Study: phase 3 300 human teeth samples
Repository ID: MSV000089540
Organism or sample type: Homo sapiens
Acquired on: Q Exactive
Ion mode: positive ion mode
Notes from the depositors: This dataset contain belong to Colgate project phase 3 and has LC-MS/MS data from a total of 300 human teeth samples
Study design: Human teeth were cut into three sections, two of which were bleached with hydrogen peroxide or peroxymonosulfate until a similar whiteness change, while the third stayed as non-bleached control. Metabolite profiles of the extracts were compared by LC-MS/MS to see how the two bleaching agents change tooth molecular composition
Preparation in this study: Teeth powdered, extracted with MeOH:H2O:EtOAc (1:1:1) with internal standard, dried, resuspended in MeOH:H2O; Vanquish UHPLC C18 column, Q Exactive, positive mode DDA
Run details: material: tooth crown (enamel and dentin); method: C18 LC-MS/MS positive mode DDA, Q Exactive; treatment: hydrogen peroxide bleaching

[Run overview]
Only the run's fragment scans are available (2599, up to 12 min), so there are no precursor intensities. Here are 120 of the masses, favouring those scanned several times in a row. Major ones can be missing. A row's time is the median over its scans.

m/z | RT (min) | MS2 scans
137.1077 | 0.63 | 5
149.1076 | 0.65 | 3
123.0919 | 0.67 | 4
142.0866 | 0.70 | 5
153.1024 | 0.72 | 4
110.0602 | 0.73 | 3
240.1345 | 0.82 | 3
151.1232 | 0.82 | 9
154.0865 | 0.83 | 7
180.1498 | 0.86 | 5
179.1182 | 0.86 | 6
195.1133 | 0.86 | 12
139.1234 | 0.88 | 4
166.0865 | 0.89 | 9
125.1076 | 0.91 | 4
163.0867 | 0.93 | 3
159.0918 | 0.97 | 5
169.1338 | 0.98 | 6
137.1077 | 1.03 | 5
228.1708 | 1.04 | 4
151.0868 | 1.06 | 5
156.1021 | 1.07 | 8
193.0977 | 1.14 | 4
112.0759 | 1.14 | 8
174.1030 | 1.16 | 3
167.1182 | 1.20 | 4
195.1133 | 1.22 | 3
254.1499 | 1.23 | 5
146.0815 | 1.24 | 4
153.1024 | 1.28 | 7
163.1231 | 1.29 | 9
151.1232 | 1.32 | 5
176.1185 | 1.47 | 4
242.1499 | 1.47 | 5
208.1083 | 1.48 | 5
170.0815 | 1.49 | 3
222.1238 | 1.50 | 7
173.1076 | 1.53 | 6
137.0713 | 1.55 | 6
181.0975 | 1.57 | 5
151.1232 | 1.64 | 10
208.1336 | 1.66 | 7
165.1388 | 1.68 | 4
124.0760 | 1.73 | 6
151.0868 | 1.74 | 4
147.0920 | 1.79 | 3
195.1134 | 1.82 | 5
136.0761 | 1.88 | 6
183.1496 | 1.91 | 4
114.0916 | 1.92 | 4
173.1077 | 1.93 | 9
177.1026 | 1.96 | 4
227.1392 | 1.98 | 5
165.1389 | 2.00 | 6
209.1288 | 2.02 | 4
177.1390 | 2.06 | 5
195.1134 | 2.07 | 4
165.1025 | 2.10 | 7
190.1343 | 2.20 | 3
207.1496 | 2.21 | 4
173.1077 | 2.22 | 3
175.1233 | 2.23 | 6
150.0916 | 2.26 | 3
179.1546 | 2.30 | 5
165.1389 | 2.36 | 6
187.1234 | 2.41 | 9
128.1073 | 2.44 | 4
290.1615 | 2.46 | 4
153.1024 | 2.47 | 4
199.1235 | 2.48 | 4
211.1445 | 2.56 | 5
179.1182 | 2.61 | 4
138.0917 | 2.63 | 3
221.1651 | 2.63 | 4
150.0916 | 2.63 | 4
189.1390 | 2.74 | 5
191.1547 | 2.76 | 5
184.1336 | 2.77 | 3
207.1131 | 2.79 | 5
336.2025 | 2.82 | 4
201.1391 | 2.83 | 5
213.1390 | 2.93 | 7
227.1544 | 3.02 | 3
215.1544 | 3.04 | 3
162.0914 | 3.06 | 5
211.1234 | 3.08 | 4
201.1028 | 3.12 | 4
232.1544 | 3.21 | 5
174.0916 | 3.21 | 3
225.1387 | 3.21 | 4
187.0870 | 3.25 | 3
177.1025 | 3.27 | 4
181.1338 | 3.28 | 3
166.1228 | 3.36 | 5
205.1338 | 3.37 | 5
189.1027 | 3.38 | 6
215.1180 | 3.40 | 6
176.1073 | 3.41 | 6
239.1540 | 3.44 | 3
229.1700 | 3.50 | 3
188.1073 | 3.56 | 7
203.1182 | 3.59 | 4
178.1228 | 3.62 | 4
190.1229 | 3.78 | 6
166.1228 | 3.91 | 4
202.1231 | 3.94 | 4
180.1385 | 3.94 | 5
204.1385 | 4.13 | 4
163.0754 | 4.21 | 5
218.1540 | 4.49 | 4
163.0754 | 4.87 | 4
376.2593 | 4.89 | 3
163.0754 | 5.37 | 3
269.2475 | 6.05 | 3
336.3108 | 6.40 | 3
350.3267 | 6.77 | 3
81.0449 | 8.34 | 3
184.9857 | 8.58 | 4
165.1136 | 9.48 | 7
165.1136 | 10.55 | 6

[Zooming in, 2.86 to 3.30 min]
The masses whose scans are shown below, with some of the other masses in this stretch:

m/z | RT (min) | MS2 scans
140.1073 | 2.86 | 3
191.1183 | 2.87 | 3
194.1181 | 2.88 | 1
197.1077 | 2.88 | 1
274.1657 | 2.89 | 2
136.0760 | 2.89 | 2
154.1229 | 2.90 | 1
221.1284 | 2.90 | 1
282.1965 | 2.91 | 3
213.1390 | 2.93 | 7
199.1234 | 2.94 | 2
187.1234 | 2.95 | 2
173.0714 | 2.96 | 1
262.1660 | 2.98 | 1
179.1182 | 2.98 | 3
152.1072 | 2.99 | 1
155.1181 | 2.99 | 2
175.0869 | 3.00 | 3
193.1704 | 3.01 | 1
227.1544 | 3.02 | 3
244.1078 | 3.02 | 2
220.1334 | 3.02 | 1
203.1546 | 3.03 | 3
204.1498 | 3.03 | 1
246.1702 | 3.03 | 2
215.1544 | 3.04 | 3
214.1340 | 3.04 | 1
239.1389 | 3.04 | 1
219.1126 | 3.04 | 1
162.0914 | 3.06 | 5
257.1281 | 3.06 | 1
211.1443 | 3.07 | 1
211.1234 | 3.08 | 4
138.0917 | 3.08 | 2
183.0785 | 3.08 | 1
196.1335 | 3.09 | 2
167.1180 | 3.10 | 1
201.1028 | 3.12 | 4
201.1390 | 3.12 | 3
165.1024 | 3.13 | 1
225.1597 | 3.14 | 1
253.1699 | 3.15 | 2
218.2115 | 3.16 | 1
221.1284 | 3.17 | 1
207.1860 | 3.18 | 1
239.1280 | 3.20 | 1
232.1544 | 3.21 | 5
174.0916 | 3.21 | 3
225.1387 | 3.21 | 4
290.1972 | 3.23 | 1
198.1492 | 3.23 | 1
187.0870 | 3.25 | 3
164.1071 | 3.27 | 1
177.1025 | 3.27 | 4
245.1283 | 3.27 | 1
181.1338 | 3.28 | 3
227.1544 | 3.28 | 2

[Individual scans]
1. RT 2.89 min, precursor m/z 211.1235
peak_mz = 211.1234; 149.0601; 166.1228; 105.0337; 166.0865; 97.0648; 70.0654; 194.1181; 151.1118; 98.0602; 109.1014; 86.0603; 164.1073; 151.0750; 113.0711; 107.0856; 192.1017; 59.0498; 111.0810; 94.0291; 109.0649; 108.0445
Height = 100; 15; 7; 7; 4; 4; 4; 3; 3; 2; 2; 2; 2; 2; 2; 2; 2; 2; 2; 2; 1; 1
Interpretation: By mass alone: 109.1014 C8H13+, 107.0856 C8H11+. No formula scored well. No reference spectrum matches.

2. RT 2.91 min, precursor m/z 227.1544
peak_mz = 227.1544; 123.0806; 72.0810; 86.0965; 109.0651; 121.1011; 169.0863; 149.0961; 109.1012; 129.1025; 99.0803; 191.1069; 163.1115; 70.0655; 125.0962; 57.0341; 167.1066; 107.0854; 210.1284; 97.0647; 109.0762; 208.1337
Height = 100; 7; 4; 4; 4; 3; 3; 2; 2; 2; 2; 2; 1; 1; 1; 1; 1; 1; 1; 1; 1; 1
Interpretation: Ion C15H19N2+, likely [M+H]+ of C15H18N2; structure open.

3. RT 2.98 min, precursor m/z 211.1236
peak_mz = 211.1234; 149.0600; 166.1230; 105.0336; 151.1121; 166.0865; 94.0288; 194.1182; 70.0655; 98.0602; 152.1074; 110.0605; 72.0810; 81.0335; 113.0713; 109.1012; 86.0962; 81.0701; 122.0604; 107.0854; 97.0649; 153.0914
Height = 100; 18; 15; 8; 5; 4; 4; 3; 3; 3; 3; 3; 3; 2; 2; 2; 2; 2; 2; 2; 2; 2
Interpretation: By mass alone: 109.1012 C8H13+, 107.0854 C8H11+, 86.0962 C5H12N+, 81.0701 C6H9+, 72.0810 C4H10N+. No formula scored well. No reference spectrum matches.

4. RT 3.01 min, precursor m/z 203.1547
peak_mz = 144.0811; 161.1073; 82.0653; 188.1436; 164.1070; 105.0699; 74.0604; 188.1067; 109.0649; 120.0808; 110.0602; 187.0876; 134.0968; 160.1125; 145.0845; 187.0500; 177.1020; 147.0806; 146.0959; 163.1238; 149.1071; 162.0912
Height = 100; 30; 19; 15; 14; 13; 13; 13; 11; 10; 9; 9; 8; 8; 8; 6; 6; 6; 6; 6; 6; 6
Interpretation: Best ion formula, uncertain: C13H19N2+. This scan alone may not settle the call. Estimated probability 0.70.
Peak formulas, by exact mass:
m/z 82.0653 C5H8N+
m/z 105.0699 C8H9+ (loss of C5H10N2)
m/z 120.0808 C8H10N+ (loss of C5H9N)
m/z 134.0968 C9H12N+ (loss of C4H7N)
m/z 144.0811 C10H10N+ (loss of C3H9N)
m/z 146.0959 C10H12N+ (loss of C3H7N)
m/z 149.1071 C9H13N2+ (loss of C4H6)
m/z 160.1125 C11H14N+ (loss of C2H5N)
m/z 161.1073 C10H13N2+ (loss of C3H6)
m/z 163.1238 C10H15N2+ (loss of C3H4)

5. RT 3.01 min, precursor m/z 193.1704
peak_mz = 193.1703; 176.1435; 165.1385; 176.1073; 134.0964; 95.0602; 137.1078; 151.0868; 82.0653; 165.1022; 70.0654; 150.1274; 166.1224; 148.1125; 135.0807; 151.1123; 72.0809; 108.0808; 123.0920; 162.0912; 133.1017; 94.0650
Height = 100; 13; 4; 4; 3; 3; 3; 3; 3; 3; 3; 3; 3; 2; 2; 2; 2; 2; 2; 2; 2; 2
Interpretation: Best ion formula, uncertain: C12H21N2+. Estimated probability 0.72.
Peak formulas, by exact mass:
m/z 70.0654 C4H8N+
m/z 72.0809 C4H10N+
m/z 82.0653 C5H8N+
m/z 94.0650 C6H8N+ (loss of C6H13N)
m/z 95.0602 C5H7N2+ (loss of C7H14)
m/z 108.0808 C7H10N+ (loss of C5H11N)
m/z 123.0920 C7H11N2+ (loss of C5H10)
m/z 133.1017 C10H13+ (loss of C2H8N2)
m/z 134.0964 C9H12N+ (loss of C3H9N)
m/z 137.1078 C8H13N2+ (loss of C4H8)
m/z 148.1125 C10H14N+ (loss of C2H7N)
m/z 150.1274 C10H16N+ (loss of C2H5N)
m/z 165.1385 C10H17N2+ (loss of C2H4)
m/z 176.1435 C12H18N+ (loss of NH3)
m/z 193.1703 C12H21N2+ precursor

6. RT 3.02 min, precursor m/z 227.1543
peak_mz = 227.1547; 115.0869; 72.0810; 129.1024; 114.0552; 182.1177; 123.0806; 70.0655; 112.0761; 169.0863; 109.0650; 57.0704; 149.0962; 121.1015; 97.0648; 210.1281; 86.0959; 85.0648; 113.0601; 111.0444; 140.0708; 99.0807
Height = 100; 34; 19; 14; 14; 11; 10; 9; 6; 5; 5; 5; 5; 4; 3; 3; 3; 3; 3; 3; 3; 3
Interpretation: Best ion formula, uncertain: C15H19N2+. This scan alone may not settle the call.

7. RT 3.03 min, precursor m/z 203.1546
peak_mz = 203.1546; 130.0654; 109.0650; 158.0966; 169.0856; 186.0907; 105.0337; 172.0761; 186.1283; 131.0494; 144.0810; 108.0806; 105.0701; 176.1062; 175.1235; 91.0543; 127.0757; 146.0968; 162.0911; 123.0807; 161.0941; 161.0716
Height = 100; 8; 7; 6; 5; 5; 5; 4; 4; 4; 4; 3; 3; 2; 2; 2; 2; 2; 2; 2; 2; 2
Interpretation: Best ion formula, uncertain: C13H19N2+. This scan alone may not settle the call.

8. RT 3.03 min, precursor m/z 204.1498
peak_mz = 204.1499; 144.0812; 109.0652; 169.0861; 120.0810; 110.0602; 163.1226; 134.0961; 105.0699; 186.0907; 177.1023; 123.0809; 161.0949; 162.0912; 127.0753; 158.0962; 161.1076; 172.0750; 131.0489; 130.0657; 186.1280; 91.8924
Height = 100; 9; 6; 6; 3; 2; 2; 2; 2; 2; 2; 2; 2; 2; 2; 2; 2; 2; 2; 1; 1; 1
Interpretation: By mass alone: 161.1076 C10H13N2+, 158.0962 C11H12N+, 144.0812 C10H10N+, 130.0657 C9H8N+, 120.0810 C8H10N+, 105.0699 C8H9+. No formula scored well. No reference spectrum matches.

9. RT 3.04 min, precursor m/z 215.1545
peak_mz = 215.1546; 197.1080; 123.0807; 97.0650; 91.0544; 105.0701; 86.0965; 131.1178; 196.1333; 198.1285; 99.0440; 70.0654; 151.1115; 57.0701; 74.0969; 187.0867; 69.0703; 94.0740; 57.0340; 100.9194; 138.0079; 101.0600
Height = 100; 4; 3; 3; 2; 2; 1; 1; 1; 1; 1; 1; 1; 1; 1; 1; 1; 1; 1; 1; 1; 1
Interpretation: Ion formula C14H19N2+; adduct and structure open. This scan alone may not settle the call.

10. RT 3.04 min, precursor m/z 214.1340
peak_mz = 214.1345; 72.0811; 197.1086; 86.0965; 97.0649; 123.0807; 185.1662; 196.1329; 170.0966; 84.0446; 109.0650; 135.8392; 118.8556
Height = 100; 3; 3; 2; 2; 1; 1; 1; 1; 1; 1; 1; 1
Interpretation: Best ion formula, uncertain: C13H16N3+.

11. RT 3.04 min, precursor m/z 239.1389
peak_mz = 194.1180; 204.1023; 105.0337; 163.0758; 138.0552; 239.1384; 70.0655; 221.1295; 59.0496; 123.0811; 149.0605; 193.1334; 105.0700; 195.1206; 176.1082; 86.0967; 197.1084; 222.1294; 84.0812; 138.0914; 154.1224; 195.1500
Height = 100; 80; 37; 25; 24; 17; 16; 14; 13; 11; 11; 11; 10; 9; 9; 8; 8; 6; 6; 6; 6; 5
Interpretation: Ion formula C12H19N2O3+; adduct and structure open. Estimated probability 0.99.
Peak formulas, by exact mass:
m/z 59.0496 C3H7O+
m/z 70.0655 C4H8N+
m/z 84.0812 C5H10N+
m/z 86.0967 C5H12N+
m/z 105.0337 C7H5O+
m/z 105.0700 C8H9+
m/z 123.0811 C8H11O+
m/z 138.0552 C7H8NO2+
m/z 138.0914 C8H12NO+
m/z 149.0605 C9H9O2+ (loss of C3H10N2O)
m/z 154.1224 C9H16NO+ (loss of C3H3NO2)
m/z 163.0758 C10H11O2+ (loss of C2H8N2O)
m/z 176.1082 C11H14NO+ (loss of CH5NO2)
m/z 193.1334 C11H17N2O+ (loss of CH2O2)
m/z 194.1180 C11H16NO2+ (loss of CH3NO)
m/z 195.1500 C11H19N2O+ (loss of CO2)
m/z 204.1023 C12H14NO2+ (loss of H2O + NH3)
m/z 221.1295 C12H17N2O2+ (loss of H2O)
m/z 239.1384 C12H19N2O3+ precursor

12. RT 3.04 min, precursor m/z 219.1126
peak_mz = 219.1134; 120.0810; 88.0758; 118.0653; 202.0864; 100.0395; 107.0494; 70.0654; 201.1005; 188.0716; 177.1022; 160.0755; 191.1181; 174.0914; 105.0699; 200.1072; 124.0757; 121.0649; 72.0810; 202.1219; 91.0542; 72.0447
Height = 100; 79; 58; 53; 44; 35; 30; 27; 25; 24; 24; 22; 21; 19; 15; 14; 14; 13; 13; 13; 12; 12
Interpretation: Ion formula C12H15N2O2+; adduct and structure open. Estimated probability 1.00.
Peak formulas, by exact mass:
m/z 70.0654 C4H8N+
m/z 72.0447 C3H6NO+
m/z 72.0810 C4H10N+
m/z 88.0758 C4H10NO+
m/z 91.0542 C7H7+
m/z 100.0395 C4H6NO2+
m/z 105.0699 C8H9+
m/z 107.0494 C7H7O+
m/z 118.0653 C8H8N+
m/z 120.0810 C8H10N+ (loss of C4H5NO2)
m/z 121.0649 C8H9O+ (loss of C4H6N2O)
m/z 124.0757 C7H10NO+ (loss of C5H5NO)
m/z 160.0755 C10H10NO+ (loss of C2H5NO)
m/z 174.0914 C11H12NO+ (loss of CH3NO)
m/z 177.1022 C10H13N2O+ (loss of C2H2O)
m/z 188.0716 C11H10NO2+ (loss of CH5N)
m/z 191.1181 C11H15N2O+ (loss of CO)
m/z 202.0864 C12H12NO2+ (loss of NH3)
m/z 219.1134 C12H15N2O2+ precursor

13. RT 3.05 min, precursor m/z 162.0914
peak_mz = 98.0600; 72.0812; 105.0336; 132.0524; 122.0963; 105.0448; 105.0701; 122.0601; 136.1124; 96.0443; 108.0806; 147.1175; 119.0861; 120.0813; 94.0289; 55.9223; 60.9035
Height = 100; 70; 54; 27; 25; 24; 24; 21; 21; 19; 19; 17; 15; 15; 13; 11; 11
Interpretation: Ion formula C10H12NO+; adduct and structure open. Estimated probability 0.97.
Peak formulas, by exact mass:
m/z 94.0289 C5H4NO+ (loss of C5H8)
m/z 96.0443 C5H6NO+ (loss of C5H6)
m/z 98.0600 C5H8NO+ (loss of C5H4)
m/z 105.0336 C7H5O+ (loss of C3H7N)
m/z 105.0701 C8H9+ (loss of C2H3NO)
m/z 108.0806 C7H10N+ (loss of C3H2O)
m/z 119.0861 C9H11+ (loss of HNCO)
m/z 120.0813 C8H10N+ (loss of C2H2O)
m/z 122.0601 C7H8NO+ (loss of C3H4)

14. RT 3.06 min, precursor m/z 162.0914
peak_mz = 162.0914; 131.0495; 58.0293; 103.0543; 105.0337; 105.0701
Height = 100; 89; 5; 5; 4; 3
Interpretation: Ion formula C10H12NO+; adduct and structure open. Estimated probability 1.00.
Peak formulas, by exact mass:
m/z 58.0293 C2H4NO+
m/z 103.0543 C8H7+ (loss of C2H5NO)
m/z 105.0337 C7H5O+ (loss of C3H7N)
m/z 131.0495 C9H7O+ (loss of CH5N)
m/z 162.0914 C10H12NO+ precursor

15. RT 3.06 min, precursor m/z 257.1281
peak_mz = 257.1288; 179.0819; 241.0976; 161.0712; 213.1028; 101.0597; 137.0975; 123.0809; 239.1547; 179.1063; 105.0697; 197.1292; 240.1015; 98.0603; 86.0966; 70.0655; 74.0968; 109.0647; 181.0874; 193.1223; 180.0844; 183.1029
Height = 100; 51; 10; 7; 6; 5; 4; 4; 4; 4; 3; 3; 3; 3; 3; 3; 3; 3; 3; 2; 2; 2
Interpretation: Best ion formula, uncertain: C15H17N2O2+. Estimated probability 0.78.
Peak formulas, by exact mass:
m/z 70.0655 C4H8N+
m/z 86.0966 C5H12N+
m/z 98.0603 C5H8NO+
m/z 101.0597 C5H9O2+
m/z 105.0697 C8H9+
m/z 109.0647 C7H9O+
m/z 123.0809 C8H11O+
m/z 161.0712 C9H9N2O+ (loss of C6H8O)
m/z 179.0819 C9H11N2O2+ (loss of C6H6)
m/z 179.1063 C11H15O2+ (loss of C4H2N2)
m/z 213.1028 C13H13N2O+ (loss of C2H4O)
m/z 240.1015 C15H14NO2+ (loss of NH3)
m/z 241.0976 C14H13N2O2+ (loss of CH4)
m/z 257.1288 C15H17N2O2+ precursor

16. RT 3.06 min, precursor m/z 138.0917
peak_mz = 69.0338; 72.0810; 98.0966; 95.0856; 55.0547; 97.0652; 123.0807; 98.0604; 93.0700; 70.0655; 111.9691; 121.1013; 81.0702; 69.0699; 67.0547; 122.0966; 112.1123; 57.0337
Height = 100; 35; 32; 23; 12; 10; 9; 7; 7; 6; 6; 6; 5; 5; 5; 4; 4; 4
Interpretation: Ion formula C8H12NO+; adduct and structure open. Estimated probability 0.96.
Peak formulas, by exact mass:
m/z 55.0547 C4H7+ (loss of C4H5NO)
m/z 67.0547 C5H7+ (loss of C3H5NO)
m/z 69.0338 C4H5O+ (loss of C4H7N)
m/z 69.0699 C5H9+ (loss of C3H3NO)
m/z 70.0655 C4H8N+ (loss of C4H4O)
m/z 72.0810 C4H10N+ (loss of C4H2O)
m/z 81.0702 C6H9+ (loss of C2H3NO)
m/z 93.0700 C7H9+ (loss of CH3NO)
m/z 95.0856 C7H11+ (loss of HNCO)
m/z 97.0652 C6H9O+ (loss of C2H3N)
m/z 98.0604 C5H8NO+ (loss of C3H4)

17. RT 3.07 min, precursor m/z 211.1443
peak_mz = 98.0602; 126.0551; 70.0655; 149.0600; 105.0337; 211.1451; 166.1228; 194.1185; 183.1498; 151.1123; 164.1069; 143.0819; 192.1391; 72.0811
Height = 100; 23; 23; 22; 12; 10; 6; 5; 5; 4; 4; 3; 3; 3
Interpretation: Ion formula C11H19N2O2+; adduct and structure open. Estimated probability 0.99. Likely class: Carboxylic acids and derivatives.
Peak formulas, by exact mass:
m/z 70.0655 C4H8N+
m/z 98.0602 C5H8NO+
m/z 105.0337 C7H5O+
m/z 126.0551 C6H8NO2+ (loss of C5H11N)
m/z 151.1123 C10H15O+ (loss of CH4N2O)
m/z 166.1228 C10H16NO+ (loss of CH3NO)
m/z 183.1498 C10H19N2O+ (loss of CO)
m/z 194.1185 C11H16NO2+ (loss of NH3)
m/z 211.1451 C11H19N2O2+ precursor

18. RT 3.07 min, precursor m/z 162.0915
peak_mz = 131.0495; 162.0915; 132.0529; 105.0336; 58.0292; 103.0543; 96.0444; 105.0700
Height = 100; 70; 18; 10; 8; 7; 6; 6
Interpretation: Ion formula C10H12NO+; adduct and structure open. Estimated probability 1.00.
Peak formulas, by exact mass:
m/z 58.0292 C2H4NO+
m/z 96.0444 C5H6NO+ (loss of C5H6)
m/z 103.0543 C8H7+ (loss of C2H5NO)
m/z 105.0336 C7H5O+ (loss of C3H7N)
m/z 105.0700 C8H9+ (loss of C2H3NO)
m/z 131.0495 C9H7O+ (loss of CH5N)
m/z 162.0915 C10H12NO+ precursor

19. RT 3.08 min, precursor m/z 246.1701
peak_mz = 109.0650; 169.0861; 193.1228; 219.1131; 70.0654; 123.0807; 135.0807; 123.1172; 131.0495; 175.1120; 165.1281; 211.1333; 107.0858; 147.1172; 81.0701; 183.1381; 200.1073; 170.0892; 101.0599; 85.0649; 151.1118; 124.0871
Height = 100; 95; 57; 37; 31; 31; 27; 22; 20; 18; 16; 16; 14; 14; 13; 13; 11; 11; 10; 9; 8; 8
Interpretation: Ion formula C12H24NO4+; adduct and structure open. Estimated probability 1.00.
Peak formulas, by exact mass:
m/z 81.0701 C6H9+
m/z 85.0649 C5H9O+
m/z 101.0599 C5H9O2+
m/z 107.0858 C8H11+
m/z 109.0650 C7H9O+
m/z 123.0807 C8H11O+
m/z 123.1172 C9H15+
m/z 131.0495 C9H7O+
m/z 135.0807 C9H11O+
m/z 147.1172 C11H15+
m/z 151.1118 C10H15O+
m/z 165.1281 C11H17O+
m/z 169.0861 C9H13O3+
m/z 175.1120 C12H15O+
m/z 183.1381 C11H19O2+ (loss of CH5NO2)
m/z 193.1228 C12H17O2+ (loss of 2 H2O + NH3)
m/z 211.1333 C12H19O3+ (loss of H2O + NH3)

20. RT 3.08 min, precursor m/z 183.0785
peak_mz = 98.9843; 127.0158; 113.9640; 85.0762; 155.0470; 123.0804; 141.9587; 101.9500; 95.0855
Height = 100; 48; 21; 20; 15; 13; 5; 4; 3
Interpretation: [M+H]+ of C6H15O4P; a weak lead is Triethyl phosphate, CCOP(=O)(OCC)OCC or something close to it. This scan alone may not settle the call. Estimated probability 0.61.
Chance of each structure for C6H15O4P [M+H]+:
Triethyl phosphate, CCOP(=O)(OCC)OCC: 0.17
other: 0.83
Peak formulas, by exact mass:
m/z 98.9843 H4O4P+ (loss of C6H12)
m/z 127.0158 C2H8O4P+ (loss of C4H8)
m/z 155.0470 C4H12O4P+ (loss of C2H4)

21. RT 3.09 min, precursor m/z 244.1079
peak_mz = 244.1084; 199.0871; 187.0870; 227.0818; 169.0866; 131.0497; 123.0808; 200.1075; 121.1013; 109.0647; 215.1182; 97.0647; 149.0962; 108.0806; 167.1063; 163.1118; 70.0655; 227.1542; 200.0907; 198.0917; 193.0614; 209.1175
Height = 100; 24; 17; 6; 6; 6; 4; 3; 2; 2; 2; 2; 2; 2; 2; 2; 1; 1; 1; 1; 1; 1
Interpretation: Level 4: C13H13N3O2 | [M+H]+.
Peak formulas, by exact mass:
m/z 70.0655 C4H8N+
m/z 97.0647 C6H9O+
m/z 108.0806 C7H10N+
m/z 109.0647 C7H9O+
m/z 123.0808 C8H11O+
m/z 131.0497 C9H7O+
m/z 149.0962 C10H13O+ (loss of C3HN3O)
m/z 187.0870 C11H11N2O+ (loss of C2H3NO)
m/z 199.0871 C12H11N2O+ (loss of CH3NO)
m/z 227.0818 C13H11N2O2+ (loss of NH3)
m/z 244.1084 C13H14N3O2+ precursor

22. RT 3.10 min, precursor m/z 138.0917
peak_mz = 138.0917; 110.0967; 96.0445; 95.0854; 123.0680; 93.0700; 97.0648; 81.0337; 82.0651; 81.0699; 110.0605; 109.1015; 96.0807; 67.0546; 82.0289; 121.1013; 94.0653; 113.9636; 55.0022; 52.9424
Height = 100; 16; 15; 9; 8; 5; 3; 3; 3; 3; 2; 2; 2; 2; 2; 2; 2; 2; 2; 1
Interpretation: Ion formula C8H12NO+; adduct and structure open. Estimated probability 0.98.
Peak formulas, by exact mass:
m/z 67.0546 C5H7+ (loss of C3H5NO)
m/z 81.0337 C5H5O+ (loss of C3H7N)
m/z 81.0699 C6H9+ (loss of C2H3NO)
m/z 82.0289 C4H4NO+ (loss of C4H8)
m/z 82.0651 C5H8N+ (loss of C3H4O)
m/z 93.0700 C7H9+ (loss of CH3NO)
m/z 94.0653 C6H8N+ (loss of C2H4O)
m/z 95.0854 C7H11+ (loss of HNCO)
m/z 96.0445 C5H6NO+ (loss of C3H6)
m/z 96.0807 C6H10N+ (loss of C2H2O)
m/z 97.0648 C6H9O+ (loss of C2H3N)
m/z 110.0605 C6H8NO+ (loss of C2H4)
m/z 110.0967 C7H12N+ (loss of CO)
m/z 123.0680 C7H9NO+•
m/z 138.0917 C8H12NO+ precursor

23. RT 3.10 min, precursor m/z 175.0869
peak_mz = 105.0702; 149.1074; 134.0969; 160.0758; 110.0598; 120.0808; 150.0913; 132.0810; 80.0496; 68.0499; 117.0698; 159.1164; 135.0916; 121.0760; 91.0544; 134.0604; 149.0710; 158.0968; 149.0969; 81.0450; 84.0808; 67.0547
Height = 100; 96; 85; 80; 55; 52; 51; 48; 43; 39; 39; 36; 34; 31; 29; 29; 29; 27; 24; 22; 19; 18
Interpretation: Best ion formula, uncertain: C10H11N2O+. Estimated probability 0.86.
Peak formulas, by exact mass:
m/z 67.0547 C5H7+
m/z 68.0499 C4H6N+
m/z 80.0496 C5H6N+ (loss of C5H5NO)
m/z 81.0450 C4H5N2+ (loss of C6H6O)
m/z 91.0544 C7H7+ (loss of C3H4N2O)
m/z 105.0702 C8H9+ (loss of C2H2N2O)
m/z 110.0598 C6H8NO+ (loss of C4H3N)
m/z 117.0698 C9H9+ (loss of CH2N2O)
m/z 120.0808 C8H10N+ (loss of C2HNO)
m/z 121.0760 C7H9N2+ (loss of C3H2O)
m/z 132.0810 C9H10N+ (loss of HNCO)
m/z 134.0604 C8H8NO+ (loss of C2H3N)
m/z 149.0710 C8H9N2O+ (loss of C2H2)

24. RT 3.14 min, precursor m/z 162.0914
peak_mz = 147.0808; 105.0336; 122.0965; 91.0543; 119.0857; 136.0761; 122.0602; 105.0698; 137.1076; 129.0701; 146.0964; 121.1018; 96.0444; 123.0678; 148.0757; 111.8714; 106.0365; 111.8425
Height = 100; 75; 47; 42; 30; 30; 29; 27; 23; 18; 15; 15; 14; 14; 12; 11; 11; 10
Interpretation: Ion formula C10H12NO+; adduct and structure open. Estimated probability 0.99.
Peak formulas, by exact mass:
m/z 91.0543 C7H7+ (loss of C3H5NO)
m/z 96.0444 C5H6NO+ (loss of C5H6)
m/z 105.0336 C7H5O+ (loss of C3H7N)
m/z 105.0698 C8H9+ (loss of C2H3NO)
m/z 119.0857 C9H11+ (loss of HNCO)
m/z 122.0602 C7H8NO+ (loss of C3H4)
m/z 123.0678 C7H9NO+•
m/z 136.0761 C8H10NO+ (loss of C2H2)
m/z 148.0757 C9H10NO+ (loss of CH2)

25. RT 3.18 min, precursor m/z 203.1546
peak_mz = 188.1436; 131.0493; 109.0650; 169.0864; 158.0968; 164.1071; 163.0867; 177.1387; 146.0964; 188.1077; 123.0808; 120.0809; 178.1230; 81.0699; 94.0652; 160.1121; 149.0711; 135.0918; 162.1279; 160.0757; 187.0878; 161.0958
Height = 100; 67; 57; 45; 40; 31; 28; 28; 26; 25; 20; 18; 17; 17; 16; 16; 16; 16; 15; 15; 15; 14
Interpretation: Best ion formula, uncertain: C13H19N2+. This scan alone may not settle the call. Some main peaks are unassigned, so the spectrum may be mixed.

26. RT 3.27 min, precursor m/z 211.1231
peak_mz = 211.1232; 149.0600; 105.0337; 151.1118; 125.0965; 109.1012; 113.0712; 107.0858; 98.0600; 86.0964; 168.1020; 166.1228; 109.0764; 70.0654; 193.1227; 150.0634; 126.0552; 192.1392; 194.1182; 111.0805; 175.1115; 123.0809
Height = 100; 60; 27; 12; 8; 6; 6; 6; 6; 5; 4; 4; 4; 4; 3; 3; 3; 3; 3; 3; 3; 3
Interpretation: Best ion formula, uncertain: C14H15N2+. This spectrum alone may not be enough to confirm it.

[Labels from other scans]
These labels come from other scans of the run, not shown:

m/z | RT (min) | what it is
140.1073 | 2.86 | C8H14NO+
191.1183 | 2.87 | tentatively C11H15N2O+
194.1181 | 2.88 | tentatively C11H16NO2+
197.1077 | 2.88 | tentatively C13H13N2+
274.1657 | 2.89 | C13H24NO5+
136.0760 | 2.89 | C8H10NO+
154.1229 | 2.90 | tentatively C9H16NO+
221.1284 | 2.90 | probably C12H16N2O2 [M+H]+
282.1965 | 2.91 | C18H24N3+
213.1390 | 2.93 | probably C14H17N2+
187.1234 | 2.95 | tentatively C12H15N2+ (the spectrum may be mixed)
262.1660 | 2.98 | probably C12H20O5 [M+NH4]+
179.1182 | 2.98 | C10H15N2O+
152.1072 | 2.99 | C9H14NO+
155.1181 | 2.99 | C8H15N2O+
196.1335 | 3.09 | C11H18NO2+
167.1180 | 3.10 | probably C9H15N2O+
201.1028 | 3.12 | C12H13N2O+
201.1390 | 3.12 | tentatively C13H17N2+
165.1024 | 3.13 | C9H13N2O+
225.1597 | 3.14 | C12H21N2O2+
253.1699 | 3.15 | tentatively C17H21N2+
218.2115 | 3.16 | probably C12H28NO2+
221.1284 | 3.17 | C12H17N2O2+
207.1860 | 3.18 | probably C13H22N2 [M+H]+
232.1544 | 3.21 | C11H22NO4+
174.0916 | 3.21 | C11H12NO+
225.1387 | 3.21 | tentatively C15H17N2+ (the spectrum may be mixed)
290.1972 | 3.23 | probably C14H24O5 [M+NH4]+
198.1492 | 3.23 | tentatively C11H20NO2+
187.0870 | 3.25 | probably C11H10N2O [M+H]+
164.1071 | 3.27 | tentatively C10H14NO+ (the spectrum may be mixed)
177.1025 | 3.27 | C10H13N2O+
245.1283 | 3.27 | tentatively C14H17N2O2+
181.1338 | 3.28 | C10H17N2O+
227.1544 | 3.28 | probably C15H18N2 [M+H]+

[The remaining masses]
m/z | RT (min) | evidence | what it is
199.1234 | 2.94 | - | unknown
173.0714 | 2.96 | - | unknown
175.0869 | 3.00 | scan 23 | tentatively C10H11N2O+
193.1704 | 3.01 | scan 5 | tentatively C12H21N2+
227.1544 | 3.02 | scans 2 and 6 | probably C15H18N2 [M+H]+
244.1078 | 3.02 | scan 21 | probably C13H13N3O2 [M+H]+
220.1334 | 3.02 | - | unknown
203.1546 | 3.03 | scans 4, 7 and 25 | tentatively C13H19N2+
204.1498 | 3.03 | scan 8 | unknown
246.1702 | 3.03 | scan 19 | C12H24NO4+
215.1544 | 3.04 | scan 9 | probably C14H19N2+
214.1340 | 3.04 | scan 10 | tentatively C13H16N3+
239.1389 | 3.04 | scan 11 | C12H19N2O3+
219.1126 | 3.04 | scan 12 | C12H15N2O2+
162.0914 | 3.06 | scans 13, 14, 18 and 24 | C10H12NO+
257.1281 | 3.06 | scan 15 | tentatively C15H17N2O2+
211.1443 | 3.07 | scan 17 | C11H19N2O2+
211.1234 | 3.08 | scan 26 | tentatively C14H15N2+
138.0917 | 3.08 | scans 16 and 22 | C8H12NO+
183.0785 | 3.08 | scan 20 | tentatively Triethyl phosphate or an isomer, C6H15O4P [M+H]+, usually a lab contaminant
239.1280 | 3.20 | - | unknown